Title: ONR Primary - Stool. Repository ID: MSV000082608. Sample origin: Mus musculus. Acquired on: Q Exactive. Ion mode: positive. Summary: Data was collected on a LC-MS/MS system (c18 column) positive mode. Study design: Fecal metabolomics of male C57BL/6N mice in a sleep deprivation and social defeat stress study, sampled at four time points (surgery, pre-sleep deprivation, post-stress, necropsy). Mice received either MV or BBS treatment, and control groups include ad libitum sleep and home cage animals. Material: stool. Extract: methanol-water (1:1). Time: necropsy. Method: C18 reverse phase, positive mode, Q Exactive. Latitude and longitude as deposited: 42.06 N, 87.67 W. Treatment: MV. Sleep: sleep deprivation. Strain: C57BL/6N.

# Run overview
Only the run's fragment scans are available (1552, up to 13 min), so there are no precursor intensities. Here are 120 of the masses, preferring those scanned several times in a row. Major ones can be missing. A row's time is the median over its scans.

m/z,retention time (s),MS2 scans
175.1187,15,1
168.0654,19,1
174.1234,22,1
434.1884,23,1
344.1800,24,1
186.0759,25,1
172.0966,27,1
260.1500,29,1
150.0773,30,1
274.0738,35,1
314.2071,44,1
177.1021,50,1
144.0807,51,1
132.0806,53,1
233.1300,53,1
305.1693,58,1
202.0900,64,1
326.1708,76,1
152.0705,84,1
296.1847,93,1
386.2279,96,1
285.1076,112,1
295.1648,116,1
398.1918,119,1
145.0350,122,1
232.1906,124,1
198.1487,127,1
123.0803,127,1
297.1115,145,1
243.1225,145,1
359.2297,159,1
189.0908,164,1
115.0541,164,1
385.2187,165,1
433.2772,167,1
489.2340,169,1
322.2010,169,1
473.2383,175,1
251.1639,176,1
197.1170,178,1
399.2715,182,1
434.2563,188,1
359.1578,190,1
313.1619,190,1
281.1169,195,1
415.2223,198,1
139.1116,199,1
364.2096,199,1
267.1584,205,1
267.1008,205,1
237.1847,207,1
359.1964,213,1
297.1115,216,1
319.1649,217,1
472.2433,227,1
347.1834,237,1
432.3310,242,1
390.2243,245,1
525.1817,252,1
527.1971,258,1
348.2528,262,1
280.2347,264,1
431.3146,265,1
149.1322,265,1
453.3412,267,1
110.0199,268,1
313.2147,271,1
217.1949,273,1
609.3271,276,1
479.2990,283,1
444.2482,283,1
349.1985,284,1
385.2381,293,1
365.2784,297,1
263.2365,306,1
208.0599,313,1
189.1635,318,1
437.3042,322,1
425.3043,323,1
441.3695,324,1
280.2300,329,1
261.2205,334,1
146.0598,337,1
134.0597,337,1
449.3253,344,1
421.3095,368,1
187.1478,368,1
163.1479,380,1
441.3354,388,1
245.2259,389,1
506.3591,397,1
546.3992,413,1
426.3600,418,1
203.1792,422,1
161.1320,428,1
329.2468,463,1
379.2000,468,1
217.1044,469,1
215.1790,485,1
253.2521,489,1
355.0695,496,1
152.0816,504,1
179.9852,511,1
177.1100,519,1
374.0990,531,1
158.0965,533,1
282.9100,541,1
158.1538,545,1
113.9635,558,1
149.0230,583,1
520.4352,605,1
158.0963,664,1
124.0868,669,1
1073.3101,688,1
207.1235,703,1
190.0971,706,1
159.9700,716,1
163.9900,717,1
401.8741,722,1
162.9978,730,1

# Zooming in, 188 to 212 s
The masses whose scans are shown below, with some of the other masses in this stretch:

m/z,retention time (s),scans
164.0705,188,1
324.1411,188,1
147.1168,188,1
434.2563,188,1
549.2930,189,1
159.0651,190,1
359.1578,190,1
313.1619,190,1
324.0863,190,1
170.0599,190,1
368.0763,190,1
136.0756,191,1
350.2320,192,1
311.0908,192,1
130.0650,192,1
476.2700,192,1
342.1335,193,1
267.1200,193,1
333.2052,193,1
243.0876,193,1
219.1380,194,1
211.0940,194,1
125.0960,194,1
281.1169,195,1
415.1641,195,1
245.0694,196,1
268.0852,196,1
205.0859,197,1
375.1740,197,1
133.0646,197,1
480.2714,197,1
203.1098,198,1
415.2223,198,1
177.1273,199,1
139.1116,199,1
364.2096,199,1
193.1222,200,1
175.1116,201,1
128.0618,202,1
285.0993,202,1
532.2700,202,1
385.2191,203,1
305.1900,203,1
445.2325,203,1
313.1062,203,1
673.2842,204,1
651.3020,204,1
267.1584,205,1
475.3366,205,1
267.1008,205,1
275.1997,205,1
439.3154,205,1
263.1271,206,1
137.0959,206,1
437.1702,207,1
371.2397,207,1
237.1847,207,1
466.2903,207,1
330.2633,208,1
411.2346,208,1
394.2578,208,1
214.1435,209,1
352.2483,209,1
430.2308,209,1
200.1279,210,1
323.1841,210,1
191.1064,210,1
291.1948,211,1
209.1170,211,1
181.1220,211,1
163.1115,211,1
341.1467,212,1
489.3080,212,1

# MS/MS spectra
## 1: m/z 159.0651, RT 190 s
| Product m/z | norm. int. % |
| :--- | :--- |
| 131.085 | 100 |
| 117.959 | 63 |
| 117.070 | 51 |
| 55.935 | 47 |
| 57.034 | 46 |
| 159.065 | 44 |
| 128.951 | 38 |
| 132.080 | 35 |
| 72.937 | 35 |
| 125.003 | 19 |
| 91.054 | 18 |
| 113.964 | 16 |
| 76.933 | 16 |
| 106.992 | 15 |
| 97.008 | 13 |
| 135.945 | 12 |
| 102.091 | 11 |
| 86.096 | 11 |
Fragments with one fitting formula: 91.054 C7H7+, 57.034 C3H5O+. Possible markers: 91.054 (benzyl or tropylium). Formula: undetermined. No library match.

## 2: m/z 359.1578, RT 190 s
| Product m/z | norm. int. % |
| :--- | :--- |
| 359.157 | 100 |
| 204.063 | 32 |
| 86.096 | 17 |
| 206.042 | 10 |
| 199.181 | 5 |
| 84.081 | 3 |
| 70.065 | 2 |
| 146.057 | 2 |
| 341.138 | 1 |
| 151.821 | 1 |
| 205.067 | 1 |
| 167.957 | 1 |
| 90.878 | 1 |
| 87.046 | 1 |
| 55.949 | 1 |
Likely formula C17H24N2O5 ([M+Na]+, ion C17H24N2NaO5+). This scan alone may not settle the call. (p = 0.73).
Fragment ions: 359.157 C17H24N2NaO5+ precursor; 206.042 C8H9NNaO4+ loss of C9H15NO; 204.063 C9H11NNaO3+ loss of C8H13NO2; 146.057 C7H9NNaO+; 86.096 C5H12N+; 84.081 C5H10N+; 70.065 C4H8N+

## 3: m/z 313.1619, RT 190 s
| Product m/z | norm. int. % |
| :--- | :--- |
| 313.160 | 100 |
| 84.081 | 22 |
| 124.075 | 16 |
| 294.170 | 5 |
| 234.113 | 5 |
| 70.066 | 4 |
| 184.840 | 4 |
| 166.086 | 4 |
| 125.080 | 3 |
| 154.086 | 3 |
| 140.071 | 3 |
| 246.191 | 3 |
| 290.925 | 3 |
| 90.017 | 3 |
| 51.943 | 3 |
Fragments with one fitting formula: 154.086 C8H12NO2+, 84.081 C5H10N+, 70.066 C4H8N+. Possible markers: 84.081 (lysine or pipecolate immonium), 70.066 (proline immonium). Formula: undetermined. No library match.

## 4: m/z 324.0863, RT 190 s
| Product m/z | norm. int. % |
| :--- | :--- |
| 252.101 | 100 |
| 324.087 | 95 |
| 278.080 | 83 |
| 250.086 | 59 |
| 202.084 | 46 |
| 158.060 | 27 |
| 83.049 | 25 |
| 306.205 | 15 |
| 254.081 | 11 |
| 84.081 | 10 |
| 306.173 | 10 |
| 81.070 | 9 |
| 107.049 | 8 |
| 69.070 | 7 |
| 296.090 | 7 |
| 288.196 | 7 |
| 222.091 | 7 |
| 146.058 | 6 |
Composition C18H14NO5+; not identified further. (p = 0.97).
Fragment ions: 324.087 C18H14NO5+ precursor; 296.090 C17H14NO4+ loss of CO; 278.080 C17H12NO3+ loss of CH2O2; 254.081 C15H12NO3+ loss of C3H2O2; 252.101 C16H14NO2+ loss of C2O3; 250.086 C16H12NO2+ loss of C2H2O3; 222.091 C15H12NO+ loss of C3H2O4; 158.060 C10H8NO+ loss of C8H6O4; 107.049 C7H7O+; 83.049 C5H7O+

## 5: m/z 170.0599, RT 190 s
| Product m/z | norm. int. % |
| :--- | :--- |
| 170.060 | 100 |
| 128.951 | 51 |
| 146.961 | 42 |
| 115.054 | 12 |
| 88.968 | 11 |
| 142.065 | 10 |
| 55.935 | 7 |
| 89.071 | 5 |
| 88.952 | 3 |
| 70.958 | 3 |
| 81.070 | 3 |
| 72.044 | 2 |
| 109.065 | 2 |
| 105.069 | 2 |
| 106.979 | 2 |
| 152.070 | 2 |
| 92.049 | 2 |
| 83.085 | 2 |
Composition C11H8NO+; not identified further.

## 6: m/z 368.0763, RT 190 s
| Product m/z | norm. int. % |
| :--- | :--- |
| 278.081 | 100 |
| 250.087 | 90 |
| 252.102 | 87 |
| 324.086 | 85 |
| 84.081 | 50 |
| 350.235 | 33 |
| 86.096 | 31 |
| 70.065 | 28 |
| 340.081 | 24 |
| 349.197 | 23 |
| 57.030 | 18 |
Losses from the precursor: CO to 340.081, CO2 to 324.086. Formula candidates: C19H14NO7+ 0.75. If C19H14NO7+: fragment formulas: 340.081 C18H14NO6+, 324.086 C18H14NO5+, 278.081 C17H12NO3+, 252.102 C16H14NO2+, 250.087 C16H12NO2+. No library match.

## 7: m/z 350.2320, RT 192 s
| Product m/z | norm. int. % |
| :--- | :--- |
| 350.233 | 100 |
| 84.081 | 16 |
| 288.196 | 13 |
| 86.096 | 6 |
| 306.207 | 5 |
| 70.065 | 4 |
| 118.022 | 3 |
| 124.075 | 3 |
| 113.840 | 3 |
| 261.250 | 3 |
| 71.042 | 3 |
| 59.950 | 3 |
Ion formula probably C20H32NO4+. (p = 0.82).
Structure candidates for C20H31NO4 [M+H]+, most likely first: 16% CCCOCc1cc(C(=O)CC)ccc1OCC(O)CN1CCCC1; 84% something else
Fragment ions: 350.233 C20H32NO4+ precursor; 306.207 C18H28NO3+ loss of C2H4O; 288.196 C18H26NO2+ loss of C2H6O2; 124.075 C7H10NO+; 86.096 C5H12N+; 84.081 C5H10N+; 70.065 C4H8N+

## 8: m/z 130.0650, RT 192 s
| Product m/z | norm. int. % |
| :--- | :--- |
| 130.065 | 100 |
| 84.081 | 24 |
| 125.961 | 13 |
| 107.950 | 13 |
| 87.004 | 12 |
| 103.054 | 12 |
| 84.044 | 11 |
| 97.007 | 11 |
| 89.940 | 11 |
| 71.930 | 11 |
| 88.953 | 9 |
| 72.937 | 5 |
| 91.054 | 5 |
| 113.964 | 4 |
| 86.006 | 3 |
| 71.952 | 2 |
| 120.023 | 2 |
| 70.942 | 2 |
Ion formula probably C9H8N+.

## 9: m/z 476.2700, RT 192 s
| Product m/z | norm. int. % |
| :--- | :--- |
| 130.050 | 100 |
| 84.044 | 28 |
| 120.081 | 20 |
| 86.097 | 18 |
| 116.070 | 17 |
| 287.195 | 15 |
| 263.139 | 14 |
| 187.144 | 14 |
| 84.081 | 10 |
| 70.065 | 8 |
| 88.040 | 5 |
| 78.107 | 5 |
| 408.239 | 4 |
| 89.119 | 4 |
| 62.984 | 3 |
Fragments with one fitting formula: 130.050 C5H8NO3+, 120.081 C8H10N+, 116.070 C5H10NO2+, 88.040 C3H6NO2+, 86.097 C5H12N+, 84.081 C5H10N+, 84.044 C4H6NO+, 70.065 C4H8N+. Possible markers: 120.081 (phenylalanine immonium), 86.097 (leucine or isoleucine immonium), 84.044 (glutamate or glutamine fragment). Formula: undetermined. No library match.

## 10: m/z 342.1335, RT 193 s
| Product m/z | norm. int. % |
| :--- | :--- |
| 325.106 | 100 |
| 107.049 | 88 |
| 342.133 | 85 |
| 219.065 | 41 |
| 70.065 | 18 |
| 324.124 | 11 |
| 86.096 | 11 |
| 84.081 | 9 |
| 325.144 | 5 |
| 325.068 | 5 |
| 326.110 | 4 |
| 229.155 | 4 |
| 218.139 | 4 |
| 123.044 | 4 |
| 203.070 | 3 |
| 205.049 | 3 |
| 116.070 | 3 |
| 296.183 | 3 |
Likely formula C19H19NO5 ([M+H]+, ion C19H20NO5+). (p = 0.83).
Structure candidates for C19H19NO5 [M+H]+, most likely first: 37% O=C1CC(c2ccc(O)cc2)Oc2cc(O)c(C3CCCN3)c(O)c21; 6% O=C1c2c(cc(O)c(C3CCCN3)c2O)OCC1c1ccc(O)cc1 (in silico); 57% something else
Fragment ions: 342.133 C19H20NO5+ precursor; 325.106 C19H17O5+ loss of NH3; 219.065 C12H11O4+ loss of C7H9NO; 123.044 C7H7O2+; 107.049 C7H7O+; 86.096 C5H12N+; 84.081 C5H10N+; 70.065 C4H8N+

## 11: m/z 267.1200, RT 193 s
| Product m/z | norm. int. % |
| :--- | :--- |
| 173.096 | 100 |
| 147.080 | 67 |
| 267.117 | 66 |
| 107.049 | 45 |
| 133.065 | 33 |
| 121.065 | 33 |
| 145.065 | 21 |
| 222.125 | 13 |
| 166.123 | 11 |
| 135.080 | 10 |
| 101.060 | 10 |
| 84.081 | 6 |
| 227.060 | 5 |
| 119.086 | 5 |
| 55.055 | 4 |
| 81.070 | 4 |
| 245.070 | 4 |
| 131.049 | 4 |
Fragments with one fitting formula: 101.060 C5H9O2+, 84.081 C5H10N+. Formula candidates: C12H20NaO5+ 0.10. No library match.

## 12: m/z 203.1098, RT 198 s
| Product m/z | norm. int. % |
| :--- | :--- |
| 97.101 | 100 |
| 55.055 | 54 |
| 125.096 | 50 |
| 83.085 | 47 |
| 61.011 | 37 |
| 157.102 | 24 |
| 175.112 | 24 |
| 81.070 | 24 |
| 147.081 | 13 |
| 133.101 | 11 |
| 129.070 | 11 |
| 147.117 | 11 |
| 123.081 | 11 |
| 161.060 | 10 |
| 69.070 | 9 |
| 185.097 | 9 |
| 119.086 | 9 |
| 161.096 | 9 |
Composition C10H19O2S+; not identified further. (p = 0.98).
Fragment ions: 133.101 C10H13+; 125.096 C8H13O+ loss of C2H6OS; 123.081 C8H11O+; 119.086 C9H11+; 97.101 C7H13+ loss of C3H6O2S; 83.085 C6H11+ loss of C4H8O2S; 81.070 C6H9+ loss of C4H10O2S; 69.070 C5H9+ loss of C5H10O2S; 61.011 C2H5S+ loss of C8H14O2; 55.055 C4H7+ loss of C6H12O2S

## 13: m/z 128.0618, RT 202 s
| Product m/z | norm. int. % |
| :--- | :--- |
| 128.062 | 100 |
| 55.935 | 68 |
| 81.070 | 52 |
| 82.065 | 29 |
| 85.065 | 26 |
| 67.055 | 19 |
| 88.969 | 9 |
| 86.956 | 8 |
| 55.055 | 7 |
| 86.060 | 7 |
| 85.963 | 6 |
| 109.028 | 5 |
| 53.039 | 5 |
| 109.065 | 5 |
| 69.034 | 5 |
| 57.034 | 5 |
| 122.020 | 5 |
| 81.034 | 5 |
Fragments with one fitting formula: 67.055 C5H7+, 53.039 C4H5+. Formula: undetermined. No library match.

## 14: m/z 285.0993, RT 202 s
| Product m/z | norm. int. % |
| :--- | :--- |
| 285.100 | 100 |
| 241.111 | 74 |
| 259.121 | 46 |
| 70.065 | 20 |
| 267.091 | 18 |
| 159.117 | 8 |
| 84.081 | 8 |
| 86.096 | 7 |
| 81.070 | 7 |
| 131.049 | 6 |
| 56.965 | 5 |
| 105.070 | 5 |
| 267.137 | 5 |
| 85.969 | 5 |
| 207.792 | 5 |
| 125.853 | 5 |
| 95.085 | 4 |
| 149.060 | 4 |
Losses from the precursor: CO2 to 241.111. Fragments with one fitting formula: 105.070 C8H9+, 95.085 C7H11+, 86.096 C5H12N+, 84.081 C5H10N+, 81.070 C6H9+, 70.065 C4H8N+. Possible markers: 70.065 (proline immonium). Formula: undetermined. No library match.

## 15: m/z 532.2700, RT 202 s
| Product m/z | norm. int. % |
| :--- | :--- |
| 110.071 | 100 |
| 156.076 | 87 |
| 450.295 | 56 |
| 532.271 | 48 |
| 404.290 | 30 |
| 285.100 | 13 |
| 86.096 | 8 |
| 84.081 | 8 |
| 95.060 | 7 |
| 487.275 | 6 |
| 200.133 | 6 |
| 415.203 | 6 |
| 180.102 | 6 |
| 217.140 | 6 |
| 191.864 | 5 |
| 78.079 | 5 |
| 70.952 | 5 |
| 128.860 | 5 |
Fragments with one fitting formula: 156.076 C6H10N3O2+, 110.071 C5H8N3+, 95.060 C5H7N2+, 86.096 C5H12N+, 84.081 C5H10N+. Possible markers: 110.071 (histidine immonium). Formula: undetermined. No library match.

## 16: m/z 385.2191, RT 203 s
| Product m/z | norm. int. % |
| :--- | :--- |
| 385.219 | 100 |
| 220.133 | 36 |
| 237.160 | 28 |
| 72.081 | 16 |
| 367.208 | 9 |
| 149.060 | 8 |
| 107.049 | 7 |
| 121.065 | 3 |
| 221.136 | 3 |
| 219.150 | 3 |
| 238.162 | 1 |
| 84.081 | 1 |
Losses from the precursor: H2O to 367.208. Fragments with one fitting formula: 121.065 C8H9O+, 107.049 C7H7O+, 72.081 C4H10N+. Formula: undetermined. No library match.

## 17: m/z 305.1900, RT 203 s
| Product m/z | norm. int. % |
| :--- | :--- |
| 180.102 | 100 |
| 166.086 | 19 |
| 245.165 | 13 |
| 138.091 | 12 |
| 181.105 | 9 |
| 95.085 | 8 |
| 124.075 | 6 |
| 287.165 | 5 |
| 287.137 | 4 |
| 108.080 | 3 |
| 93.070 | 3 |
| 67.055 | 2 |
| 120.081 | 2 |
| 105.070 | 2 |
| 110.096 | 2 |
Fragments with one fitting formula: 95.085 C7H11+. Formula: undetermined. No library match.

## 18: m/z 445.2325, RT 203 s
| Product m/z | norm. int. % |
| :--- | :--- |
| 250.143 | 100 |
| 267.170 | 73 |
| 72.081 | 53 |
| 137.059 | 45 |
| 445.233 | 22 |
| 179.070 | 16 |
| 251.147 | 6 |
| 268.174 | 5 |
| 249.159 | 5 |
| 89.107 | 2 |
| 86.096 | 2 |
Tentatively JBIR-94, COc1cc(CCC(=O)NCCCCNC(=O)CCc2ccc(O)c(OC)c2)ccc1O (C24H32N2O6, [M+H]+). (p = 0.70). Class: Phenols.
Structure candidates for C24H32N2O6 [M+H]+, most likely first: 70% JBIR-94, COc1cc(CCC(=O)NCCCCNC(=O)CCc2ccc(O)c(OC)c2)ccc1O; 30% something else
Fragment ions: 445.233 C24H33N2O6+ precursor; 267.170 C14H23N2O3+ loss of C10H10O3; 250.143 C14H20NO3+ loss of C10H13NO3; 249.159 C14H21N2O2+ loss of C10H12O4; 179.070 C10H11O3+; 137.059 C8H9O2+; 72.081 C4H10N+

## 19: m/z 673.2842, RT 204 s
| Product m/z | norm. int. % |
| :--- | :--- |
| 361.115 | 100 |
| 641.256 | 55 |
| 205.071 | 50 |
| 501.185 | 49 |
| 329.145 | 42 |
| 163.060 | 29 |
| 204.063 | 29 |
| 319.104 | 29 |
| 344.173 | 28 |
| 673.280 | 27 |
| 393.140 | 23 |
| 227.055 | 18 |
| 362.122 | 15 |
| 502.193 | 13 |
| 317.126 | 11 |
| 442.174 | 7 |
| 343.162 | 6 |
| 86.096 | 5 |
Likely formula C34H42N4O9 ([M+Na]+, ion C34H42N4NaO9+). This scan alone may not settle the call. (p = 0.72).
Fragment ions: 673.280 C34H42N4NaO9+ precursor; 641.256 C33H38N4NaO8+ loss of CH4O; 502.193 C26H29N3NaO6+ loss of C8H13NO3; 344.173 C20H23N3NaO+; 317.126 C18H18N2NaO2+; 205.071 C8H13O6+; 204.063 C9H11NNaO3+; 86.096 C5H12N+

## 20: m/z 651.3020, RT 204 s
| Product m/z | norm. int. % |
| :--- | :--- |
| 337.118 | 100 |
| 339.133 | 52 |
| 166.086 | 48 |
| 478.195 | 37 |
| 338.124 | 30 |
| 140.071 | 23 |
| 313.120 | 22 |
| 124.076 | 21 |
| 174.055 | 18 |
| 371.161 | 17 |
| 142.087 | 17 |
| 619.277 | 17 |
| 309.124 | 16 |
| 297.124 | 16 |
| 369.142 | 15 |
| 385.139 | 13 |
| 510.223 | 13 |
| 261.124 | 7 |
Appears at about the same time as scan 19, and together they fit one molecule, C34H42N4O9, as [M+Na]+ there and [M+H]+ here. So this ion is probably C34H43N4O9+.
Fragment ions: 619.277 C33H39N4O8+ loss of CH4O; 510.223 C27H32N3O7+ loss of C7H11NO2; 478.195 C26H28N3O6+ loss of C8H15NO3; 385.139 C20H21N2O6+; 371.161 C20H23N2O5+; 369.142 C17H23NO8+•; 339.133 C19H19N2O4+; 337.118 C19H17N2O4+; 313.120 C20H15N3O+•; 309.124 C18H17N2O3+; 297.124 C17H17N2O3+; 261.124 C14H17N2O3+; 174.055 C10H8NO2+; 166.086 C9H12NO2+; 142.087 C7H12NO2+; 140.071 C7H10NO2+; 124.076 C7H10NO+

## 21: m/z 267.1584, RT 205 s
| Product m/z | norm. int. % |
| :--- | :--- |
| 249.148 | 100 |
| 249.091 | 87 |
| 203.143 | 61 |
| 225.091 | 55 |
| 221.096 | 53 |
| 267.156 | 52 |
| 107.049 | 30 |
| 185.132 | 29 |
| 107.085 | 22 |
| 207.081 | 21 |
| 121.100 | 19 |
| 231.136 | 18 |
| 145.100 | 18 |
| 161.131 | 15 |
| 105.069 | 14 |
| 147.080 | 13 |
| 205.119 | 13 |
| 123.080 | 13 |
Likely formula C15H22O4 ([M+H]+, ion C15H23O4+). (p = 0.90).
Fragment ions: 267.156 C15H23O4+ precursor; 249.148 C15H21O3+ loss of H2O; 203.143 C14H19O+ loss of CH2O2 + H2O; 185.132 C14H17+; 161.131 C12H17+ loss of C3H6O4; 147.080 C10H11O+ loss of C5H12O3; 145.100 C11H13+ loss of C4H10O4; 123.080 C8H11O+ loss of C7H12O3; 121.100 C9H13+ loss of C6H10O4; 107.085 C8H11+ loss of C7H12O4; 107.049 C7H7O+ loss of C8H16O3; 105.069 C8H9+ loss of C7H14O4

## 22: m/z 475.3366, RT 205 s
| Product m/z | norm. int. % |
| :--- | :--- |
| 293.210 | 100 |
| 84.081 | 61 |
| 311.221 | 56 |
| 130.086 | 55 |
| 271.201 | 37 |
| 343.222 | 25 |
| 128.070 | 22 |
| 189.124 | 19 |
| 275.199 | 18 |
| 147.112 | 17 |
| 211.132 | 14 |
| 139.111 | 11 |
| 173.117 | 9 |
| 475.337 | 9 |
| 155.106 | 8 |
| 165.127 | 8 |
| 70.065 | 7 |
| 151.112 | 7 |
Ion formula probably C24H47N2O7+. (p = 0.59).
Fragment ions: 475.337 C24H47N2O7+ precursor; 343.222 C17H31N2O5+ loss of C7H16O2; 311.221 C18H31O4+ loss of C6H16N2O3; 271.201 C14H27N2O3+; 211.132 C12H19O3+; 189.124 C8H17N2O3+; 173.117 C9H17O3+; 165.127 C11H17O+; 155.106 C9H15O2+; 151.112 C10H15O+; 147.112 C6H15N2O2+; 139.111 C9H15O+; 130.086 C6H12NO2+; 128.070 C6H10NO2+; 84.081 C5H10N+; 70.065 C4H8N+

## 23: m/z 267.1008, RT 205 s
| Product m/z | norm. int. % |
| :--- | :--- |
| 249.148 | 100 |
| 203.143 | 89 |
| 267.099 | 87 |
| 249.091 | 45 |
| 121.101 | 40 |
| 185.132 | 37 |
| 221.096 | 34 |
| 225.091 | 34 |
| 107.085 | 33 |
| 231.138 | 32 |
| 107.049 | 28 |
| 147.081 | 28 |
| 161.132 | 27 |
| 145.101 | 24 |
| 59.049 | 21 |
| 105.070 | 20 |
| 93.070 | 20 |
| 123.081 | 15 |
Losses from the precursor: H2O to 249.091, C2H2O to 225.091, CH2O2 to 221.096. Fragments with one fitting formula: 145.101 C11H13+, 123.081 C8H11O+, 121.101 C9H13+, 107.085 C8H11+, 107.049 C7H7O+, 105.070 C8H9+, 93.070 C7H9+, 59.049 C3H7O+. Formula: undetermined. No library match.

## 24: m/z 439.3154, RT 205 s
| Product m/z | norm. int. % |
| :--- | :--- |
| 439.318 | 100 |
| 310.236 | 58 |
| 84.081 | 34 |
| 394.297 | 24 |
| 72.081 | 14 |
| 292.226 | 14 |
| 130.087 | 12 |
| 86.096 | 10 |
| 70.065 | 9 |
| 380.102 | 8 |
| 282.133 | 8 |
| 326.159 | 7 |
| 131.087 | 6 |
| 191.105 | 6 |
Ion formula probably C24H43N2O5+. This scan alone may not settle the call. (p = 0.73).
Fragment ions: 439.318 C24H43N2O5+ precursor; 310.236 C18H32NO3+ loss of C6H11NO2; 292.226 C18H30NO2+ loss of C6H13NO3; 282.133 C14H20NO5+ loss of C10H23N; 191.105 C12H15O2+; 130.087 C6H12NO2+; 86.096 C5H12N+; 84.081 C5H10N+; 72.081 C4H10N+; 70.065 C4H8N+

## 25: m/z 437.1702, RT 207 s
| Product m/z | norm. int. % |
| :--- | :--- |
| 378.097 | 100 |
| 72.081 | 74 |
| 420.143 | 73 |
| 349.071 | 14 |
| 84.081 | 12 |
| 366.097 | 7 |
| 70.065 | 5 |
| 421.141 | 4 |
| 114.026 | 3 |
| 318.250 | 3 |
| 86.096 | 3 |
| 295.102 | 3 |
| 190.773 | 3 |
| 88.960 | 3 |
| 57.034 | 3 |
Likely formula C24H24N2O6 ([M+H]+, ion C24H25N2O6+). (p = 0.86).
Fragment ions: 420.143 C24H22NO6+ loss of NH3; 378.097 C21H16NO6+ loss of C3H9N; 366.097 C20H16NO6+ loss of C4H9N; 349.071 C20H13O6+ loss of C4H12N2; 84.081 C5H10N+; 72.081 C4H10N+; 70.065 C4H8N+

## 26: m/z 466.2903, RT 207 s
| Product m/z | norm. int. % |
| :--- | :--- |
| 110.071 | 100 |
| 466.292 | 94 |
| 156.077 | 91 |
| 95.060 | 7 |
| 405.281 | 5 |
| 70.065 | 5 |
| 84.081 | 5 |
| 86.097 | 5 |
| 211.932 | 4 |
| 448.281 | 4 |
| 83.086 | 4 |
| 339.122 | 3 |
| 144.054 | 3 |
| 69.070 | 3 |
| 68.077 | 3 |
Ion formula probably C24H40N3O6+. (p = 0.64). Class: Carboxylic acids and derivatives.
Fragment ions: 466.292 C24H40N3O6+ precursor; 156.077 C6H10N3O2+; 110.071 C5H8N3+; 95.060 C5H7N2+; 86.097 C5H12N+; 84.081 C5H10N+; 70.065 C4H8N+

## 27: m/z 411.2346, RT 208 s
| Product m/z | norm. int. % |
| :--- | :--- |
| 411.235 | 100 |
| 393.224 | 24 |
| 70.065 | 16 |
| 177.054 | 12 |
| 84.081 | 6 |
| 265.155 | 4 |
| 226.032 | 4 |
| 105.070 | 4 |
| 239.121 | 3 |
Losses from the precursor: H2O to 393.224. Fragments with one fitting formula: 105.070 C8H9+, 84.081 C5H10N+, 70.065 C4H8N+. Possible markers: 84.081 (lysine or pipecolate immonium), 70.065 (proline immonium). Formula: undetermined. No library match.

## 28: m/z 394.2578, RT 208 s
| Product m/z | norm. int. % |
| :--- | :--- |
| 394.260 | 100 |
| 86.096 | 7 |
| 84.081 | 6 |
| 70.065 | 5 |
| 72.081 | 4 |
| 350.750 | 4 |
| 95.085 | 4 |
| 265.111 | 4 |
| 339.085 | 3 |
Ion formula probably C22H36NO5+. (p = 0.72).
Fragment ions: 394.260 C22H36NO5+ precursor; 95.085 C7H11+; 86.096 C5H12N+; 84.081 C5H10N+; 72.081 C4H10N+; 70.065 C4H8N+

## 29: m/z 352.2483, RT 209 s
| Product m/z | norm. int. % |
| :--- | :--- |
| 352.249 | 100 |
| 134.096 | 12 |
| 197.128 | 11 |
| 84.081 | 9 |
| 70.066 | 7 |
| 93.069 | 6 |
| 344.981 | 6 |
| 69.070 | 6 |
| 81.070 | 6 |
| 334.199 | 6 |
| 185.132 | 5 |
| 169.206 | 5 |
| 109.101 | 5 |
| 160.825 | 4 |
Composition C20H34NO4+; not identified further. This scan alone may not settle the call. (p = 0.90).
Fragment ions: 352.249 C20H34NO4+ precursor; 185.132 C14H17+; 134.096 C9H12N+; 109.101 C8H13+; 93.069 C7H9+; 84.081 C5H10N+; 81.070 C6H9+; 70.066 C4H8N+; 69.070 C5H9+

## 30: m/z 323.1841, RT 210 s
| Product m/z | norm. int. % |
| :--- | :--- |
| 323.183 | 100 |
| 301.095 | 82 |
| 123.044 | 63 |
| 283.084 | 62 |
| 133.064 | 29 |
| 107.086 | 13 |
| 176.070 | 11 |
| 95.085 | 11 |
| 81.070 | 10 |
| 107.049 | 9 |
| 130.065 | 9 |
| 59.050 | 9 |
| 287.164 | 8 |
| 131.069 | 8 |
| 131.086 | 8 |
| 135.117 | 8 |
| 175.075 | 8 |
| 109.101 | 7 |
Ion formula probably C18H27O5+. This scan alone may not settle the call.

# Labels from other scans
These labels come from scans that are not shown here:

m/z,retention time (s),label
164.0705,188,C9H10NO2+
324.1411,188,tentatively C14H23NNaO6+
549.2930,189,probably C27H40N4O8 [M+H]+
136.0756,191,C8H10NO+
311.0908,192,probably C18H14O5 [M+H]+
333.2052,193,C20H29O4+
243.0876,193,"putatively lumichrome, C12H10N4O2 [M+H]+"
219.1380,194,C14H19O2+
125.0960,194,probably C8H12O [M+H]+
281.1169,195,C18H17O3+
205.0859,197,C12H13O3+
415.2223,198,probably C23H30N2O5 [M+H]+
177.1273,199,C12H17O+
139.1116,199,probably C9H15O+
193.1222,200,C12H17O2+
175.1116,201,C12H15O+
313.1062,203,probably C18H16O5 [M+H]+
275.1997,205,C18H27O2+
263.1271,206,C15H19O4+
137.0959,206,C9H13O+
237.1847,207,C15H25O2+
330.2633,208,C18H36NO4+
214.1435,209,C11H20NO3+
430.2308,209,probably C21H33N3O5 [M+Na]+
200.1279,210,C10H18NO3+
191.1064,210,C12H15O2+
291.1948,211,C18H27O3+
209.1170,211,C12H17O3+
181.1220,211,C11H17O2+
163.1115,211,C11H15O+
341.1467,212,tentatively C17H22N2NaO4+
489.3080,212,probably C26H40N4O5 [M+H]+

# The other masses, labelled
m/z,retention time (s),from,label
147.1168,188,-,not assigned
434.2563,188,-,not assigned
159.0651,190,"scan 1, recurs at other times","not assigned (perhaps background, or a peak's tail)"
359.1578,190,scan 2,probably C17H24N2O5 [M+Na]+
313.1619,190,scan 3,not assigned
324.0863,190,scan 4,C18H14NO5+
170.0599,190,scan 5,probably C11H8NO+
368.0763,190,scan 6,not assigned
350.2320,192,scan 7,tentatively C20H32NO4+
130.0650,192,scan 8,tentatively C9H8N+
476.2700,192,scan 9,not assigned
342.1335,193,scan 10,probably C19H19NO5 [M+H]+
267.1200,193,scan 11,not assigned
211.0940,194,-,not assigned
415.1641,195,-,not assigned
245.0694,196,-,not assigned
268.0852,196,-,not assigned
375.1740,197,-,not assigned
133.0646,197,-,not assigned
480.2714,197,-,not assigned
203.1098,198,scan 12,C10H19O2S+
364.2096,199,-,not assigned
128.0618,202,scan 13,not assigned
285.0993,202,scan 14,not assigned
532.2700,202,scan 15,not assigned
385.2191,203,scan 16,not assigned
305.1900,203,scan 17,not assigned
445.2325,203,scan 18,"tentatively JBIR-94, C24H32N2O6 [M+H]+"
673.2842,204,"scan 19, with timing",probably [M+Na]+ of the molecule that gives 651.3020 (C34H42N4O9)
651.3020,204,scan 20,probably C34H42N4O9 [M+H]+
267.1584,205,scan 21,probably C15H22O4 [M+H]+
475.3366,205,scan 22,tentatively C24H47N2O7+
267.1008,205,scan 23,not assigned
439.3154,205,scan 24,tentatively C24H43N2O5+
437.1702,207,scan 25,probably C24H24N2O6 [M+H]+
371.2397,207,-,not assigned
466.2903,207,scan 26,tentatively C24H40N3O6+
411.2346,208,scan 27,not assigned
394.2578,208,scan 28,tentatively C22H36NO5+
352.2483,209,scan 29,probably C20H34NO4+
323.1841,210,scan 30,tentatively C18H27O5+

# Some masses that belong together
- At 204 s, 2 masses probably come from one molecule, C34H42N4O9: 651.3020 [M+H]+ and 673.2842 [M+Na]+.